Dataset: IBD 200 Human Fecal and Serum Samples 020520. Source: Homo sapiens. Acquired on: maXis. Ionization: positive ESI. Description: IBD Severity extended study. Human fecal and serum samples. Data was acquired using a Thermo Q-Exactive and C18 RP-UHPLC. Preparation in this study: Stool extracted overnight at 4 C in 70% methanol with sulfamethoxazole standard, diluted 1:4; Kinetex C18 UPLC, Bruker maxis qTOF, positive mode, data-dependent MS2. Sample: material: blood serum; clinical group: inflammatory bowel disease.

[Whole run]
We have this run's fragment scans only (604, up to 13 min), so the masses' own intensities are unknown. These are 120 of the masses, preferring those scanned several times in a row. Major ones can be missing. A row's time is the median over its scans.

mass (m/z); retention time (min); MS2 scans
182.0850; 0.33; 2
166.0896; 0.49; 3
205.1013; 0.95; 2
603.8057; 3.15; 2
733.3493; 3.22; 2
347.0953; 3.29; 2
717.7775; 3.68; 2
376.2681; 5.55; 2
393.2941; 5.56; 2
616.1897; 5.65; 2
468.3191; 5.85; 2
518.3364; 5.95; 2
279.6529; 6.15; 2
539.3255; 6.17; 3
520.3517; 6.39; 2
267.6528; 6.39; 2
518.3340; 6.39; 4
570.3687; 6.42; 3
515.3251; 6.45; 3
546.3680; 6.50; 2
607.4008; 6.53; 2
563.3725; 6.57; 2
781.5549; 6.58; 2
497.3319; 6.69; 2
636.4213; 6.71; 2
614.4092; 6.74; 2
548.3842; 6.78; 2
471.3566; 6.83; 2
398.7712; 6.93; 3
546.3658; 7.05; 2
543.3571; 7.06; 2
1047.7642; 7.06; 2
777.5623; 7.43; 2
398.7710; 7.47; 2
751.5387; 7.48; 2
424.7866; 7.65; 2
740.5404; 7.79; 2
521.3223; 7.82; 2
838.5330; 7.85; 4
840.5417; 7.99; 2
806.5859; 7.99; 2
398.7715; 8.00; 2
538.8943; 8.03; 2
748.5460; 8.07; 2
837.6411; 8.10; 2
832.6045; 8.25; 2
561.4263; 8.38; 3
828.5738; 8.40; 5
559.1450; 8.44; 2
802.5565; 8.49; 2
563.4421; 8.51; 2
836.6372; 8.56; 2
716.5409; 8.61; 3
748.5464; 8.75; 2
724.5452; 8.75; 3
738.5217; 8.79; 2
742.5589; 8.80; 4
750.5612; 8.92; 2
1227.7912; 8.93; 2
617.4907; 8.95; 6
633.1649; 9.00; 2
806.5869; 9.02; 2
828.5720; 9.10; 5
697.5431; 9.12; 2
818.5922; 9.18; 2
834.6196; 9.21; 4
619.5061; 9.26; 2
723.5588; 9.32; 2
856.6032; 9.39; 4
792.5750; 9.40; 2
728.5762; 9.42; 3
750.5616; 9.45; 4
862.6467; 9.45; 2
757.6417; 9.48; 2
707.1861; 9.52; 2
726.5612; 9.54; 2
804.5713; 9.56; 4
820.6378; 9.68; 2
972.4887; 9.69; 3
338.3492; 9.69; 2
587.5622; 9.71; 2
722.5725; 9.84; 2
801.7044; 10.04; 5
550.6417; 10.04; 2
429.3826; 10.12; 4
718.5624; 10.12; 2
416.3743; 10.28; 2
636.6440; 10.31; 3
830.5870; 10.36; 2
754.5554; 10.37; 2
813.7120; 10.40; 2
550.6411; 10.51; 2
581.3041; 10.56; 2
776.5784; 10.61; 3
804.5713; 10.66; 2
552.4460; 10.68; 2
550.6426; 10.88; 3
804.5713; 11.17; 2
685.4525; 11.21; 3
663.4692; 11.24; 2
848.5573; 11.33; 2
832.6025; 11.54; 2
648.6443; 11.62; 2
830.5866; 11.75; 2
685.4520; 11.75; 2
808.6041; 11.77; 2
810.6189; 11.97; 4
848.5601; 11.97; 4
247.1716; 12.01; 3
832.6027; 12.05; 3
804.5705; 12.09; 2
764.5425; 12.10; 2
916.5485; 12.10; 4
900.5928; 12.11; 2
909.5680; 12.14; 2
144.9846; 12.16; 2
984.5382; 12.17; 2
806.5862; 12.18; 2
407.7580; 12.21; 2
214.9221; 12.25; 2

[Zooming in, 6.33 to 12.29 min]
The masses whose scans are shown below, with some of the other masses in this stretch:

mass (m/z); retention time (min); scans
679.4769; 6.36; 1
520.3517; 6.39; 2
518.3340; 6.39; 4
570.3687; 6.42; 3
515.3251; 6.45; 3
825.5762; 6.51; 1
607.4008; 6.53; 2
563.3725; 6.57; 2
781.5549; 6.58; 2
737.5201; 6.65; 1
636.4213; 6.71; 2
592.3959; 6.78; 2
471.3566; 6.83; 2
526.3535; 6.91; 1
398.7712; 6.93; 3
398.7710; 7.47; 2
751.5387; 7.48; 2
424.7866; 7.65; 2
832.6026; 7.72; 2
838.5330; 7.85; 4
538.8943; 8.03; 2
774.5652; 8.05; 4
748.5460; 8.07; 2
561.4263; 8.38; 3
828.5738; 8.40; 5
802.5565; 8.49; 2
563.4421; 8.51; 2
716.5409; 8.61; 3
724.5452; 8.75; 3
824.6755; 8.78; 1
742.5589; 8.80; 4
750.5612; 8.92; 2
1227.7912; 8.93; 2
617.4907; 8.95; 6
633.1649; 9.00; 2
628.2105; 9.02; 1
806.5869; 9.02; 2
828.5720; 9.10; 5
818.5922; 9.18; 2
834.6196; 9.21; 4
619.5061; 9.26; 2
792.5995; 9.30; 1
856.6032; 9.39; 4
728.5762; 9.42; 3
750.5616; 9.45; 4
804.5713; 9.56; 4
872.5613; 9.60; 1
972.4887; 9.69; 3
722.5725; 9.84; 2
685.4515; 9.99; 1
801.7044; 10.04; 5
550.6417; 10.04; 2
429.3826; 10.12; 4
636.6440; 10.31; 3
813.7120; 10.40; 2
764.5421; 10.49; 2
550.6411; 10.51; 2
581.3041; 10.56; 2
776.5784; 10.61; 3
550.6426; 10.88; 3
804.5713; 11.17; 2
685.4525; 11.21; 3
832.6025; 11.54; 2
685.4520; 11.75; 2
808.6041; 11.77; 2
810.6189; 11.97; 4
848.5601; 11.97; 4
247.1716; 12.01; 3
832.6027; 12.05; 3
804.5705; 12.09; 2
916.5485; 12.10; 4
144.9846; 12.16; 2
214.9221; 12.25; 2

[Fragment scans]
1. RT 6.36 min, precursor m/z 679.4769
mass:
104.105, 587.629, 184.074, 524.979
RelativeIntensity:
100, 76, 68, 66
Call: Ion formula probably C38H68N2O6P+.

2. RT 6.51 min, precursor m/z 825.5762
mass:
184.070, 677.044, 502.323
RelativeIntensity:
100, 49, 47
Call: C45H82N2O9P+; most likely C45H78NO9P as [M+NH4]+. No structure assigned. Confidence 0.82.

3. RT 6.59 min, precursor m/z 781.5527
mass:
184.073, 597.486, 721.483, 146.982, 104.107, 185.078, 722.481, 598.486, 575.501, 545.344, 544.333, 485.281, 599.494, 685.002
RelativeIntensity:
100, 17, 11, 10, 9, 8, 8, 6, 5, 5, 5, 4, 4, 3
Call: Ion formula probably C43H78N2O8P+. A better scan would help confirm this. Confidence 0.62.
Annotated peaks: 104.107 C5H14NO+ | 544.333 C28H51NO7P+ | 722.481 C40H69NO8P+

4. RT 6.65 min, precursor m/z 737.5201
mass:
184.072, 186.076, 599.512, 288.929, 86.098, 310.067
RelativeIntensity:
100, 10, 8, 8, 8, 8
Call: Ion formula probably C41H74N2O7P+. A better scan would help confirm this. Confidence 0.60.
Annotated peaks: 86.098 C5H12N+

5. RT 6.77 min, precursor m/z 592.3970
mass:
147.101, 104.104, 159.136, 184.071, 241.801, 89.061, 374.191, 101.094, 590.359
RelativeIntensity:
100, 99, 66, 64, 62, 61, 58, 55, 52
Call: Probably PC 22:1, C30H58NO8P, as [M+H]+. Confidence 0.72.
Annotated peaks: 101.094 C6H13O+ | 147.101 C7H15O3+ | 374.191 C14H33NO8P+

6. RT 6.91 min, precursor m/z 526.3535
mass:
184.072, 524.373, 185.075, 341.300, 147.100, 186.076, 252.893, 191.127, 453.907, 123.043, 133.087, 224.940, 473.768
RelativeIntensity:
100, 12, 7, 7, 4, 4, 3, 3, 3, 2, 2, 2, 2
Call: C25H53NO8P+; most likely C25H52NO8P as [M+H]+. No structure assigned. Confidence 0.88. Likely class: Glycerophospholipids.
Annotated peaks: 147.100 C7H15O3+

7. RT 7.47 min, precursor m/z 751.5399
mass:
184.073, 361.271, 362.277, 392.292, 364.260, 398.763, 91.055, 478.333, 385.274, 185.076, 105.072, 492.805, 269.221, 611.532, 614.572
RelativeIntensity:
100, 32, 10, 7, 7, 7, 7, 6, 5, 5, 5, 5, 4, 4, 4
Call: Tentatively the lipid SM 37:6;O3 (C42H75N2O7P, [M+H]+). A better scan would help confirm this. Confidence 0.67.
Annotated peaks: 91.055 C7H7+ | 269.221 C15H29N2O2+ | 478.333 C24H49NO6P+

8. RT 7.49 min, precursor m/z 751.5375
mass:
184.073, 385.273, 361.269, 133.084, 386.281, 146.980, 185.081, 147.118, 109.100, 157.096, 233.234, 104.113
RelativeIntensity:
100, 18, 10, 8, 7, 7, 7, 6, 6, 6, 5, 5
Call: C42H76N2O7P+; most likely C42H75N2O7P as [M+H]+. No structure assigned. Confidence 0.74.
Annotated peaks: 109.100 C8H13+ | 147.118 C11H15+ | 157.096 C7H13N2O2+ | 185.081 C9H13O4+

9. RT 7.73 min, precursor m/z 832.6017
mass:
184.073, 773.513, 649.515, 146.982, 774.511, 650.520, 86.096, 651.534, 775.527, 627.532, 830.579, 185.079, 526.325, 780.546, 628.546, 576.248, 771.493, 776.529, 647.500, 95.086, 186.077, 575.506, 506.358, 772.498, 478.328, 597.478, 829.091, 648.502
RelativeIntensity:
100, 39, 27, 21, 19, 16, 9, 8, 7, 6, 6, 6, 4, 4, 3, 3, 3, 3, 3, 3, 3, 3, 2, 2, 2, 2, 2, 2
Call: Tentatively the lipid PS 39:1 (C45H86NO10P, [M+H]+). A better scan would help confirm this. Confidence 0.57.
Annotated peaks: 86.096 C5H12N+ | 146.982 C4H4O4P+

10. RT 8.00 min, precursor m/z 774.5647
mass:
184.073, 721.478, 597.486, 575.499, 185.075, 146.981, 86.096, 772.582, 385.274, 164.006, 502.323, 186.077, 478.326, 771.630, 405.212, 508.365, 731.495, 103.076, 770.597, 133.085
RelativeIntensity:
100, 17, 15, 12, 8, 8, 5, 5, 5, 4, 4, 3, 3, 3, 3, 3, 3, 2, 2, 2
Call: C42H81NO9P+; most likely C42H80NO9P as [M+H]+. No structure assigned. Confidence 0.77. Likely class: Glycerophospholipids. A better scan would help confirm this.
Annotated peaks: 86.096 C5H12N+

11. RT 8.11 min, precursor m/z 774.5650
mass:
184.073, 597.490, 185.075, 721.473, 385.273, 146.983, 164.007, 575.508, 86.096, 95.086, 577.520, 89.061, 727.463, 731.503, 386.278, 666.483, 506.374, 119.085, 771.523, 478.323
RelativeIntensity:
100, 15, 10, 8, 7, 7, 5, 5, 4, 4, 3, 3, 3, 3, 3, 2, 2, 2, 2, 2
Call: C42H81NO9P+; most likely C42H80NO9P as [M+H]+. No structure assigned. Confidence 0.78. Likely class: Glycerophospholipids.
Annotated peaks: 86.096 C5H12N+ | 146.983 C4H4O4P+ | 575.508 C37H67O4+

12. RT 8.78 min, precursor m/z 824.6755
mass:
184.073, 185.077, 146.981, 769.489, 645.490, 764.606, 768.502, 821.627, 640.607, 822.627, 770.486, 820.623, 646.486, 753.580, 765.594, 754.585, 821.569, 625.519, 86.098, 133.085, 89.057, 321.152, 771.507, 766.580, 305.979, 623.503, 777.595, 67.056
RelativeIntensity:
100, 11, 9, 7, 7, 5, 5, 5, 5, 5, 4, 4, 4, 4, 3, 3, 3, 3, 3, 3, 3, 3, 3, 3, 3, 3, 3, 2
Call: Probably SM 43:4;O2, C48H91N2O6P, as [M+H]+. What was isolated is the M+1 isotope of that ion. Confidence 0.77.

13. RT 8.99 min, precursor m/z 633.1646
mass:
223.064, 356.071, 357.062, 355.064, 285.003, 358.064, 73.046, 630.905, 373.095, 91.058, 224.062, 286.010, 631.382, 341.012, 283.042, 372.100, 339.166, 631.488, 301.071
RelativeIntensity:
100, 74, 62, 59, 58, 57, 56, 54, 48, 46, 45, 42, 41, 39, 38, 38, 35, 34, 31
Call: Likely siloxane background ion. A better scan would help confirm this. Confidence 0.93.

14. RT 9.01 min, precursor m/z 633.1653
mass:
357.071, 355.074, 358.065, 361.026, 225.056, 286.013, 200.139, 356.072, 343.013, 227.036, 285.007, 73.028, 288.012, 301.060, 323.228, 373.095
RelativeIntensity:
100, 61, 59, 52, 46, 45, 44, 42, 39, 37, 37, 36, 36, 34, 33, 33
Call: Likely siloxane background ion. A better scan would help confirm this. Confidence 0.93.

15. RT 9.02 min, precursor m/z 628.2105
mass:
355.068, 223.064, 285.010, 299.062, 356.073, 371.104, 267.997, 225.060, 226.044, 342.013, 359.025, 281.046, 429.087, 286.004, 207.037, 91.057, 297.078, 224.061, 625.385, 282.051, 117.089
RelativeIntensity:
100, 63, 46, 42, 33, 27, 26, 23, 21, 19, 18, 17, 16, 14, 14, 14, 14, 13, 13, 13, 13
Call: Likely siloxane background ion. Confidence 0.95.

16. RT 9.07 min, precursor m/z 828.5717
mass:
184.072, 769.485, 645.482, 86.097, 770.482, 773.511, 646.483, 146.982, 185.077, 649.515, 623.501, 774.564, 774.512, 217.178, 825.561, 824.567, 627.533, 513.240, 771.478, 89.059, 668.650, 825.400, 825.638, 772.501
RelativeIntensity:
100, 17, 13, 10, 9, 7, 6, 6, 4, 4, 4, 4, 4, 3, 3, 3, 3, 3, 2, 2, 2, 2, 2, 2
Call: Ion formula probably C45H83NO10P+. Confidence 0.51.
Annotated peaks: 86.097 C5H12N+ | 623.501 C34H72O7P+ | 774.564 C42H81NO9P+

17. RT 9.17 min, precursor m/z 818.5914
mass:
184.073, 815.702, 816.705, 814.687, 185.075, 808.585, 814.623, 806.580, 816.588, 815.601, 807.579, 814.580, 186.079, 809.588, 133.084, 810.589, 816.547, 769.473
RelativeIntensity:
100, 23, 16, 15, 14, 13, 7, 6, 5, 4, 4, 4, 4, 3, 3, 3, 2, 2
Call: Probably PC 36:2;O2, C44H84NO10P, as [M+H]+. Confidence 0.80.

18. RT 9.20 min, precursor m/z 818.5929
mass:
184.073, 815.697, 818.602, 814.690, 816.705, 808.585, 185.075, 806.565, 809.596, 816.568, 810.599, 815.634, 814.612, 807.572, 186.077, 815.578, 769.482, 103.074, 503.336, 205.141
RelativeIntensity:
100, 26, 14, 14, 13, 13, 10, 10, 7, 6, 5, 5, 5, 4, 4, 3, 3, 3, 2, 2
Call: Ion formula probably C44H85NO10P+. Confidence 0.53. Likely class: Glycerophospholipids.

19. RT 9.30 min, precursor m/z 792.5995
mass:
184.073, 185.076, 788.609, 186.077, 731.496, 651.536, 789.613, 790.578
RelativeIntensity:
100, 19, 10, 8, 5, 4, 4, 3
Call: C46H83NO7P+; most likely C46H82NO7P as [M+H]+. No structure assigned. Confidence 0.89. Likely class: Glycerophospholipids.

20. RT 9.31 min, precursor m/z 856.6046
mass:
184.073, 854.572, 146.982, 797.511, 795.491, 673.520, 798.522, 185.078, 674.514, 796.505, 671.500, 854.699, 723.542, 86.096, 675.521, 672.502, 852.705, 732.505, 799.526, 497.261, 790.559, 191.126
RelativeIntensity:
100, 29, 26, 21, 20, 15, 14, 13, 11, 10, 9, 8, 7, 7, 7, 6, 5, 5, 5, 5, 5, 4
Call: Ion formula probably C47H87NO10P+. Confidence 0.63.
Annotated peaks: 86.096 C5H12N+ | 146.982 C4H4O4P+ | 191.126 C9H19O4+ | 671.500 C38H72O7P+ | 790.559 C42H81NO10P+ | 798.522 C43H77NO10P+

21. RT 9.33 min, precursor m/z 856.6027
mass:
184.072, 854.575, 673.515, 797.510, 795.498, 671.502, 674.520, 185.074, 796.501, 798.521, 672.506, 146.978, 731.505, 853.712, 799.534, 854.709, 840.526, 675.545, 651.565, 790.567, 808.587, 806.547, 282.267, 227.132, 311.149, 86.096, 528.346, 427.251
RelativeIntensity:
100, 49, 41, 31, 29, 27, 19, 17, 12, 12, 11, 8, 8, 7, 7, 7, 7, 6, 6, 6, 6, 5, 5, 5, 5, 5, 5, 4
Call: Ion formula probably C47H87NO10P+. Confidence 0.63.
Annotated peaks: 86.096 C5H12N+ | 311.149 C16H23O6+ | 528.346 C28H51NO6P+ | 798.521 C43H77NO10P+

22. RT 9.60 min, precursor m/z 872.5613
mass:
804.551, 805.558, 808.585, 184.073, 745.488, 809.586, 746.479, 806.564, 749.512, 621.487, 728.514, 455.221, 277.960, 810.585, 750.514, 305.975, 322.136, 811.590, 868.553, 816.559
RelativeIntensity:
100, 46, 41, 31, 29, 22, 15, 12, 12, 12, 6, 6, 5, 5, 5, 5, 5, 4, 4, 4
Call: Tentatively the lipid PC 40:6 (C48H84NO8P, [M+K]+). Confidence 0.55.
Annotated peaks: 277.960 C9H6KNO5P+ | 305.975 C7H10KNO8P+

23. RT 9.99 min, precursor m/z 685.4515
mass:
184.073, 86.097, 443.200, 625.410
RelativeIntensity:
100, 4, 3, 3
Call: Tentatively the lipid PC 28:5 (C36H62NO8P, [M+NH4]+). Confidence 0.53.
Annotated peaks: 86.097 C5H12N+

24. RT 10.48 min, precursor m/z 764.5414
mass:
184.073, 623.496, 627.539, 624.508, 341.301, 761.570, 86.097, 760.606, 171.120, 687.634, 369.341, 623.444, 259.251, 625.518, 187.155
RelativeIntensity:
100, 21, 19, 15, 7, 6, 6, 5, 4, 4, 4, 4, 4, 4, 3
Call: Tentatively the lipid PS 34:0 (C40H78NO10P, [M+H]+). Confidence 0.62.
Annotated peaks: 86.097 C5H12N+ | 341.301 C21H41O3+

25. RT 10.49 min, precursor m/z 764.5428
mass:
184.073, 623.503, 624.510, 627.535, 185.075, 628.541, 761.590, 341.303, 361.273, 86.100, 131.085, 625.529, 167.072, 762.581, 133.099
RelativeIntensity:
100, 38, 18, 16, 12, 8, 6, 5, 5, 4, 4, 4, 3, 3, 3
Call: Tentatively the lipid PS 34:0 (C40H78NO10P, [M+H]+). Confidence 0.63.
Annotated peaks: 341.303 C21H41O3+ | 361.273 C23H37O3+

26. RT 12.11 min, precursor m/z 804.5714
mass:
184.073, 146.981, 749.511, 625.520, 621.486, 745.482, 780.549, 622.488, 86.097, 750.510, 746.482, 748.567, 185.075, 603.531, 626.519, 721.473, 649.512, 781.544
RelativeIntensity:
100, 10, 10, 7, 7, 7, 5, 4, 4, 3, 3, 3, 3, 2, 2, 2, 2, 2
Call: Ion formula probably C43H83NO10P+. Confidence 0.51.

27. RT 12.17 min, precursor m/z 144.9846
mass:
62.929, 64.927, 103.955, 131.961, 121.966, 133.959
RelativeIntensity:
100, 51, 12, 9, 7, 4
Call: Likely inorganic or metal-containing ion. Confidence 0.80.

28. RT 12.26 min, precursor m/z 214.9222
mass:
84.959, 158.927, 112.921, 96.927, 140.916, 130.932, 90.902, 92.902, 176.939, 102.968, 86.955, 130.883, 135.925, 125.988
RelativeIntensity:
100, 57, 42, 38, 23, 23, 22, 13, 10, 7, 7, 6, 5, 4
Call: Likely inorganic or metal-containing ion. Confidence 0.80.

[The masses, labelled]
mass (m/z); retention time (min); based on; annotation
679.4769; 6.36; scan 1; tentatively C38H68N2O6P+
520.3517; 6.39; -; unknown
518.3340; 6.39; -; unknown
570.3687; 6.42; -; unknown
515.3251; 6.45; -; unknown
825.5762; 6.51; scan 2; probably C45H78NO9P [M+NH4]+
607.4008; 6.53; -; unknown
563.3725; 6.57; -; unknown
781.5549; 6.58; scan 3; tentatively C43H78N2O8P+
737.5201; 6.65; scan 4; tentatively C41H74N2O7P+
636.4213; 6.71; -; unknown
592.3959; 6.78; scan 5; likely PC 22:1, C30H58NO8P [M+H]+
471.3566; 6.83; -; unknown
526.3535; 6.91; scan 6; probably C25H52NO8P [M+H]+
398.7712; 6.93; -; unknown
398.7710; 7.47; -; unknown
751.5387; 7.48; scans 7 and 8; tentatively SM 37:6;O3, C42H75N2O7P [M+H]+
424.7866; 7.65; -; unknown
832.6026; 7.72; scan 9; tentatively PS 39:1, C45H86NO10P [M+H]+
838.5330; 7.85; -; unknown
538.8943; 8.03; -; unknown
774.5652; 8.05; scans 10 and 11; probably C42H80NO9P [M+H]+
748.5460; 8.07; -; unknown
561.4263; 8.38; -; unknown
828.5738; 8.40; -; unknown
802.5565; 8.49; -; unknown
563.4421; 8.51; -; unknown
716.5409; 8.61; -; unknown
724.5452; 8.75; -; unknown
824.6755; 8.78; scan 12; perhaps an isotope peak of C48H92N2O6P+
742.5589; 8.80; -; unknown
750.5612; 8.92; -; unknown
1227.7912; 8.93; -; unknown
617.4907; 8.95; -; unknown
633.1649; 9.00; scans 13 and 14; probably a siloxane background ion
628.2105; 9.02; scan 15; probably a siloxane background ion
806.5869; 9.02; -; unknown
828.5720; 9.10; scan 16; tentatively C45H83NO10P+
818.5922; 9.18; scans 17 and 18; likely PC 36:2;O2, C44H84NO10P [M+H]+
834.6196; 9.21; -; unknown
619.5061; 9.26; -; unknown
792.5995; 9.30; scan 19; probably C46H82NO7P [M+H]+
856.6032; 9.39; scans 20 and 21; tentatively C47H87NO10P+
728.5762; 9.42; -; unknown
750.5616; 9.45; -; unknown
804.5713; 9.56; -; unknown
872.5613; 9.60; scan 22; tentatively PC 40:6, C48H84NO8P [M+K]+
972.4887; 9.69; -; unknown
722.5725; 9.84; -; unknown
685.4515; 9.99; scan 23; tentatively PC 28:5, C36H62NO8P [M+NH4]+
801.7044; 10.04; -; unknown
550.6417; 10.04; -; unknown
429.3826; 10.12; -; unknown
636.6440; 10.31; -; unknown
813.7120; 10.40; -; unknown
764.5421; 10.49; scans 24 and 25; tentatively PS 34:0, C40H78NO10P [M+H]+
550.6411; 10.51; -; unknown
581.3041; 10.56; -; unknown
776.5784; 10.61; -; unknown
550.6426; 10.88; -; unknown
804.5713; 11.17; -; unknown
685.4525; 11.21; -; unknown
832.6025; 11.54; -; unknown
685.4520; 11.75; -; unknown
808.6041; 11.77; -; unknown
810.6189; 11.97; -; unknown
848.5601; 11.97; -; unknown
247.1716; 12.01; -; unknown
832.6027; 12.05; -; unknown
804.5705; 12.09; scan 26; tentatively C43H83NO10P+
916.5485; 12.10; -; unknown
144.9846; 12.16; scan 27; probably an inorganic or metal-containing ion
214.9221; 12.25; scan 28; probably an inorganic or metal-containing ion